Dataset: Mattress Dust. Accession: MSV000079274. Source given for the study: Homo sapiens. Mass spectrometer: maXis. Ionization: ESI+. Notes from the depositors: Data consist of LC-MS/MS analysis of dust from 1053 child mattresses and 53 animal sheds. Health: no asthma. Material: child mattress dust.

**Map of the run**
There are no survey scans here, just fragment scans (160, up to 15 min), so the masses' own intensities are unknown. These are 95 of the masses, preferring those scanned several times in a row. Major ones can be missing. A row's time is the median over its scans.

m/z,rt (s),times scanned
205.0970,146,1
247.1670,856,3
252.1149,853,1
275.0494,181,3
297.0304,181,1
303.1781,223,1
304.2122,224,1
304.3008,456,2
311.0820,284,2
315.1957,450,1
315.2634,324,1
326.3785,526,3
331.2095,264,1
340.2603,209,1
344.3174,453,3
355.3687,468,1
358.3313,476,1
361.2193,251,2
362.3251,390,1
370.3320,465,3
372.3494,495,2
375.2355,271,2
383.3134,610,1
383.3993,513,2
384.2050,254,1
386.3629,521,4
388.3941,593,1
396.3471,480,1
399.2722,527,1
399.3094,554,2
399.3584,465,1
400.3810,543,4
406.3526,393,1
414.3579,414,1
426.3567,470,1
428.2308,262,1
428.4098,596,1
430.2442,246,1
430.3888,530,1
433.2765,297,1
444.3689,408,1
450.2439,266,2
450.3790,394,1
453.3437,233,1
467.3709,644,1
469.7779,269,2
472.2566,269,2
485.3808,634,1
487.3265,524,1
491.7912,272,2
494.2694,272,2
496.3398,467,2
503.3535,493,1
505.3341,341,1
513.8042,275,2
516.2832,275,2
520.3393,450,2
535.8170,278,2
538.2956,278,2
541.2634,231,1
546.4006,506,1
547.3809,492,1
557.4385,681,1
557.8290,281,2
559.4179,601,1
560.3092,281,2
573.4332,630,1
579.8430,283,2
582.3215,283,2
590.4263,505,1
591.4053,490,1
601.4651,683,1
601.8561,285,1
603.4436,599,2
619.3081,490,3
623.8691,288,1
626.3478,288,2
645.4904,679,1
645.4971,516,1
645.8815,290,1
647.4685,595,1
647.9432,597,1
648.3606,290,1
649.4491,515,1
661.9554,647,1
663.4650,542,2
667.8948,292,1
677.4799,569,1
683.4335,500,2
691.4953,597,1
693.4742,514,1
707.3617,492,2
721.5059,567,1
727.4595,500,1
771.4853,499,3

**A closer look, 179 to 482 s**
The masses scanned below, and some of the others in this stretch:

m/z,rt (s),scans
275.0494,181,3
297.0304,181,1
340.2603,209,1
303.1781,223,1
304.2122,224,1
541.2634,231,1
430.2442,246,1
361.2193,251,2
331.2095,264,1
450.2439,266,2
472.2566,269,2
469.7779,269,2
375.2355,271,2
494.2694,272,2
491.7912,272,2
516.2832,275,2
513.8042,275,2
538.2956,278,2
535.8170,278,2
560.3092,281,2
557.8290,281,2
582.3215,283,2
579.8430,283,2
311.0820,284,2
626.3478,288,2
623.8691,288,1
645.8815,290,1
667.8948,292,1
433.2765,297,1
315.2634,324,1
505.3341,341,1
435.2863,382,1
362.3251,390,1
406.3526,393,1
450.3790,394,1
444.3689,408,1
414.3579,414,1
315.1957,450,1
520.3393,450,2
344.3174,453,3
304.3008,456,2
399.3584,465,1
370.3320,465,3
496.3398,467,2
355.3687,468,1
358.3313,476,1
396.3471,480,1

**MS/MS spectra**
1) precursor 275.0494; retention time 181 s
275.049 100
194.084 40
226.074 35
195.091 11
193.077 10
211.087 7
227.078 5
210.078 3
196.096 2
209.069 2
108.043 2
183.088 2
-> The precursor loses O2S (sulfur dioxide) to 211.087, O3S (sulfur trioxide) to 195.091. [M+H]+ of Ensulizole (C13H10N2O3S); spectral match. c12cc(S(=O)(=O)O)ccc1[nH]c(-c1ccccc1)n2. (Organoheterocyclic compounds / Benzimidazoles)

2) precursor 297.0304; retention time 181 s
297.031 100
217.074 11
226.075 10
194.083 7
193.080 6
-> Elutes with scan 1, and together they fit one molecule, C13H10N2O3S, as [M+H]+ there and [M+Na]+ here. [M+Na]+ of C13H10N2O3S, probably Ensulizole, O=S(=O)(O)c1ccc2nc(-c3ccccc3)[nH]c2c1. A better scan would help confirm this. (p = 0.76).
Candidates for C13H10N2O3S [M+Na]+, with the chance of each:
- Ensulizole, O=S(=O)(O)c1ccc2nc(-c3ccccc3)[nH]c2c1, p=0.76
- not listed, p=0.24

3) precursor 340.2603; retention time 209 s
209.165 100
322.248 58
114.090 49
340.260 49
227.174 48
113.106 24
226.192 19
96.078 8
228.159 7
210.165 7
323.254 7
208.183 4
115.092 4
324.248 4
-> Fragment formulas: 322.248 C18H32N3O2+, 209.165 C12H21N2O+. Tentatively O=C1CCCCCNC(=O)CCCCCNC(=O)CCCCCN1 (C18H33N3O3, [M+H]+). (p = 0.61).
Candidates for C18H33N3O3 [M+H]+, with the chance of each:
- O=C1CCCCCNC(=O)CCCCCNC(=O)CCCCCN1, p=0.61
- not listed, p=0.39

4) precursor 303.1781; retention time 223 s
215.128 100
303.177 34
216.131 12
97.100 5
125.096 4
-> Tentatively Tributyrin (C4:0), CCCC(=O)OCC(COC(=O)CCC)OC(=O)CCC (C15H26O6, [M+H]+). A better scan would help confirm this. (p = 0.54).
Candidates for C15H26O6 [M+H]+, with the chance of each:
- Tributyrin (C4:0), CCCC(=O)OCC(COC(=O)CCC)OC(=O)CCC, p=0.54
- 2,3-bis(2-methylpropanoyloxy)propyl 2-methylpropanoate, CC(C)C(=O)OCC(COC(=O)C(C)C)OC(=O)C(C)C, p=0.14
- not listed, p=0.32

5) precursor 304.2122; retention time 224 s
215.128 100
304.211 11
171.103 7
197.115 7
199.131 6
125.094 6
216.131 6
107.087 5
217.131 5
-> Fragments: 215.128 C11H19O4+, 199.131 C11H19O3+, 171.103 C9H15O3+, 107.087 C8H11+. Likely formula C15H30NO5 ([M]+, ion C15H30NO5+). (p = 0.78).
Candidates for C15H30NO5 [M]+, with the chance of each:
- C[N+](C)(CCO)CCOC(=O)CCCCCCCC(=O)O (in silico), p=0.18
- not listed, p=0.82

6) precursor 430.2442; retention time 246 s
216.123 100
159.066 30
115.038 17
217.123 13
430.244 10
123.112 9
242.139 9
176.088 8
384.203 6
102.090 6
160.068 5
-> [M+H]+ of C21H35NO8, probably COC(=O)CCC(=O)OCCN1C(C)(C)CC(OC(=O)CCC(=O)OC)CC1(C)C. (p = 0.78).
Candidates for C21H35NO8 [M+H]+, with the chance of each:
- COC(=O)CCC(=O)OCCN1C(C)(C)CC(OC(=O)CCC(=O)OC)CC1(C)C, p=0.78
- not listed, p=0.22

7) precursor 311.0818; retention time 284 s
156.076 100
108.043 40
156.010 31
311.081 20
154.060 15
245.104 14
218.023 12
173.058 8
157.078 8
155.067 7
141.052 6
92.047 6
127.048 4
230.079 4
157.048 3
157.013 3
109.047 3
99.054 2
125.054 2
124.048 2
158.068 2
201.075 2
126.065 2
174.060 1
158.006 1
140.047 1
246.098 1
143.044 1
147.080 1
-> Fragment formulas: 156.076 C6H10N3O2+, 108.043 C6H6NO+. [M+H]+ of C12H14N4O4S, probably Sulfadimethoxine, COc1cc(NS(=O)(=O)c2ccc(N)cc2)nc(OC)n1. (p = 0.78). Likely class: Benzene and substituted derivatives.
Candidates for C12H14N4O4S [M+H]+, with the chance of each:
- Sulfadimethoxine, COc1cc(NS(=O)(=O)c2ccc(N)cc2)nc(OC)n1, p=0.78
- sulphamoprine, COc1cc(OC)nc(NS(=O)(=O)c2ccc(N)cc2)n1, p=0.09
- Sulfadoxine, COc1ncnc(NS(=O)(=O)c2ccc(N)cc2)c1OC, p=0.05
- not listed, p=0.08

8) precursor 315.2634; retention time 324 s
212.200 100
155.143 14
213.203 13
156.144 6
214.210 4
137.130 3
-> Tentatively 2-[3-(decanoylamino)propyl-dimethylazaniumyl]acetate, CCCCCCCCCC(=O)NCCC[N+](C)(C)CC(=O)[O-] (C17H34N2O3, [M+H]+). (p = 0.54).
Candidates for C17H34N2O3 [M+H]+, with the chance of each:
- 2-[3-(decanoylamino)propyl-dimethylazaniumyl]acetate, CCCCCCCCCC(=O)NCCC[N+](C)(C)CC(=O)[O-], p=0.54
- not listed, p=0.46

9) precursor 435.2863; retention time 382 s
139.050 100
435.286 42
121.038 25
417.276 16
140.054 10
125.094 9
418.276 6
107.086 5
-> Fragments: 417.276 C24H37N2O4+, 139.050 C6H7N2O2+, 121.038 C6H5N2O+. Likely formula C24H38N2O5 ([M+H]+, ion C24H39N2O5+). (p = 0.83).
Candidates for C24H38N2O5 [M+H]+, with the chance of each:
- O=C(O)CCCCCCCCCCCCCCCCC(=O)Nc1ncccc1C(=O)O (in silico), p=0.11
- not listed, p=0.89

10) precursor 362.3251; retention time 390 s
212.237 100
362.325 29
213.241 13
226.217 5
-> [M+H]+ of C20H43NO4; probably 2-[2-[2-[2-(dodecylamino)ethoxy]ethoxy]ethoxy]ethanol, CCCCCCCCCCCCNCCOCCOCCOCCO or a near isomer. (p = 0.78)

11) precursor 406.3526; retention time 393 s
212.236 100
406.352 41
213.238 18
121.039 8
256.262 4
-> [M+H]+ of C22H47NO5; a weak lead is CCCCCCCCCCCCN(CCO)CCOCCOCCOCCO or something close to it. A better scan would help confirm this. (p = 0.65)

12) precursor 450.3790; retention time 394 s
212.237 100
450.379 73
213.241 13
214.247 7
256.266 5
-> [M+H]+ of C24H51NO6; a weak lead is CCCCCCCCCCCCN(CCOCCOCCO)CCOCCOCCO or something close to it. A better scan would help confirm this. (p = 0.62)

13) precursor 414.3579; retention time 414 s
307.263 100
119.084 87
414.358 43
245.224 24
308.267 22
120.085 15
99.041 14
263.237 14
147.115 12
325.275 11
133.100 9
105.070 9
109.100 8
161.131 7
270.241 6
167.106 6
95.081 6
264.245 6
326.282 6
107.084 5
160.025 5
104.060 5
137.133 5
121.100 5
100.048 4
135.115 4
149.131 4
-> Assigned product ions: 325.275 C20H37O3+, 133.100 C10H13+, 119.084 C9H11+, 105.070 C8H9+. Best ion formula, uncertain: C24H48NO4+. Much of the strong signal is not assigned to this ion.

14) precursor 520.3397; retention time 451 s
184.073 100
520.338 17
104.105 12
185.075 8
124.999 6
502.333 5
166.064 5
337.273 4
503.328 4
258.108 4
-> Fragments: 502.333 C26H49NO6P+, 337.273 C21H37O3+, 184.073 C5H15NO4P+, 124.999 C2H6O4P+, 104.105 C5H14NO+. Likely formula C26H50NO7P ([M+H]+, ion C26H51NO7P+). (p = 0.98) Likely class: Glycerophospholipids.

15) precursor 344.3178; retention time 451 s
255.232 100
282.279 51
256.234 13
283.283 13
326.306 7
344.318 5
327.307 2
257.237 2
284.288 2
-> Peaks explained: 326.306 C20H40NO2+, 282.279 C18H36NO+, 255.232 C16H31O2+. Best ion formula, uncertain: C20H42NO3+. (p = 0.74)

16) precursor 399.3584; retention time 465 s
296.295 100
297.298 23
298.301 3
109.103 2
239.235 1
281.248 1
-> [M+H]+ of C23H46N2O3; probably pendecamaine, CCCCCCCCCCCCCCCC(=O)NCCC[N+](C)(C)CC(=O)[O-] or a near isomer. (p = 0.80)

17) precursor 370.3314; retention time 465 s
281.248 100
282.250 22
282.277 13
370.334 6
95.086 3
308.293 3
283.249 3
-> Fragments: 282.277 C18H36NO+, 281.248 C18H33O2+. Likely formula C22H44NO3 ([M]+, ion C22H44NO3+). (p = 0.81).
Candidates for C22H44NO3 [M]+, with the chance of each:
- CCCCCCC=CCCCCCCCC(=O)OCC[N+](C)(C)CCO (in silico), p=0.19
- not listed, p=0.81

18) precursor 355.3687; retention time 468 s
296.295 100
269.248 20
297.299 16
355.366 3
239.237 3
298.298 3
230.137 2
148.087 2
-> [M]+ of C22H47N2O; a weak lead is 3-(hexadecanoylamino)propyl-trimethylazanium, CCCCCCCCCCCCCCCC(=O)NCCC[N+](C)(C)C or something close to it. (p = 0.51)

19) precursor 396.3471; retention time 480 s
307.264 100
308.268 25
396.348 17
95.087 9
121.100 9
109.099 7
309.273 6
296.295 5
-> Best ion formula, uncertain: C24H46NO3+. (p = 0.63).
Candidates for C24H46NO3 [M]+, with the chance of each:
- CCCCCC=CCC=CCCCCCCCC(=O)OCC[N+](C)(C)CCO (in silico), p=0.16
- not listed, p=0.84

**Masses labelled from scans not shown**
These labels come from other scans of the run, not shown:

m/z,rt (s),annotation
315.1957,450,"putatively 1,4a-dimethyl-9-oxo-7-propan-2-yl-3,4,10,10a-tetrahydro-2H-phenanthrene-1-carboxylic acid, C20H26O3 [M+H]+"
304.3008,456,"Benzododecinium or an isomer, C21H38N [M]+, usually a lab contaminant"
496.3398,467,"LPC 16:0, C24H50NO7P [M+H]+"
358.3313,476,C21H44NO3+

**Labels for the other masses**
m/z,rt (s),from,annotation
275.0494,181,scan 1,"putatively Ensulizole, C13H10N2O3S [M+H]+, usually a lab contaminant"
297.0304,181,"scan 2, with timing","probably [M+Na]+ of the molecule that gives 275.0494 (putatively Ensulizole), usually a lab contaminant"
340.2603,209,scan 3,"tentatively O=C1CCCCCNC(=O)CCCCCNC(=O)CCCCCN1, C18H33N3O3 [M+H]+, usually a lab contaminant"
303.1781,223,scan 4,"tentatively Tributyrin (C4:0), C15H26O6 [M+H]+"
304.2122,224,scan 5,probably C15H30NO5 [M]+
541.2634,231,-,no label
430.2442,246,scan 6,"likely COC(=O)CCC(=O)OCCN1C(C)(C)CC(OC(=O)CCC(=O)OC)CC1(C)C, C21H35NO8 [M+H]+, usually a lab contaminant"
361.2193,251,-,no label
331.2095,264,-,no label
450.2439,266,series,"likely a PEG-type polymer or detergent, one of a series with steps of C2H4O"
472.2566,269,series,"likely a PEG-type polymer or detergent, one of a series with steps of C2H4O"
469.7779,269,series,"likely a PEG-type polymer or detergent, one of a series with steps of C2H4O"
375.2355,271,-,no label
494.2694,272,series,"likely a PEG-type polymer or detergent, one of a series with steps of C2H4O"
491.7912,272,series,"likely a PEG-type polymer or detergent, one of a series with steps of C2H4O"
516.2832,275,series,"likely a PEG-type polymer or detergent, one of a series with steps of C2H4O"
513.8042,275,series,"likely a PEG-type polymer or detergent, one of a series with steps of C2H4O"
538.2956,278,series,"likely a PEG-type polymer or detergent, one of a series with steps of C2H4O"
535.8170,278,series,"likely a PEG-type polymer or detergent, one of a series with steps of C2H4O"
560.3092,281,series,"likely a PEG-type polymer or detergent, one of a series with steps of C2H4O"
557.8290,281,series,"likely a PEG-type polymer or detergent, one of a series with steps of C2H4O"
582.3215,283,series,"likely a PEG-type polymer or detergent, one of a series with steps of C2H4O"
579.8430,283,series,"likely a PEG-type polymer or detergent, one of a series with steps of C2H4O"
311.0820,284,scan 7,"likely Sulfadimethoxine, C12H14N4O4S [M+H]+, often an added standard"
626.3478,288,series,"likely a PEG-type polymer or detergent, one of a series with steps of C2H4O"
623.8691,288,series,"likely a PEG-type polymer or detergent, one of a series with steps of C2H4O"
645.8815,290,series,"likely a PEG-type polymer or detergent, one of a series with steps of C2H4O"
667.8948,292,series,"likely a PEG-type polymer or detergent, one of a series with steps of C2H4O"
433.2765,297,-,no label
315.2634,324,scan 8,"tentatively 2-[3-(decanoylamino)propyl-dimethylazaniumyl]acetate, C17H34N2O3 [M+H]+, usually a lab contaminant"
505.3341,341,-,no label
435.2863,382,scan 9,probably C24H38N2O5 [M+H]+
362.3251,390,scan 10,"likely 2-[2-[2-[2-(dodecylamino)ethoxy]ethoxy]ethoxy]ethanol or an isomer, C20H43NO4 [M+H]+, usually a lab contaminant"
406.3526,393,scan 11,"tentatively CCCCCCCCCCCCN(CCO)CCOCCOCCOCCO or an isomer, C22H47NO5 [M+H]+, usually a lab contaminant"
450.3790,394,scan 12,"tentatively CCCCCCCCCCCCN(CCOCCOCCO)CCOCCOCCO or an isomer, C24H51NO6 [M+H]+, usually a lab contaminant"
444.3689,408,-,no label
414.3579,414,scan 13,tentatively C24H48NO4+ (the spectrum may be mixed)
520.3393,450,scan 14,probably C26H50NO7P [M+H]+
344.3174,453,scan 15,tentatively C20H42NO3+
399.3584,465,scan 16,"likely pendecamaine or an isomer, C23H46N2O3 [M+H]+, usually a lab contaminant"
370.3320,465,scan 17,probably C22H44NO3 [M]+
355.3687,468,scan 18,"tentatively 3-(hexadecanoylamino)propyl-trimethylazanium or an isomer, C22H47N2O [M]+, usually a lab contaminant"
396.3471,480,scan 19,tentatively C24H46NO3+

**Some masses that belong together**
- At 181 s, 2 masses probably come from one molecule, putatively Ensulizole (C13H10N2O3S), usually a lab contaminant: 275.0494 [M+H]+ and 297.0304 [M+Na]+.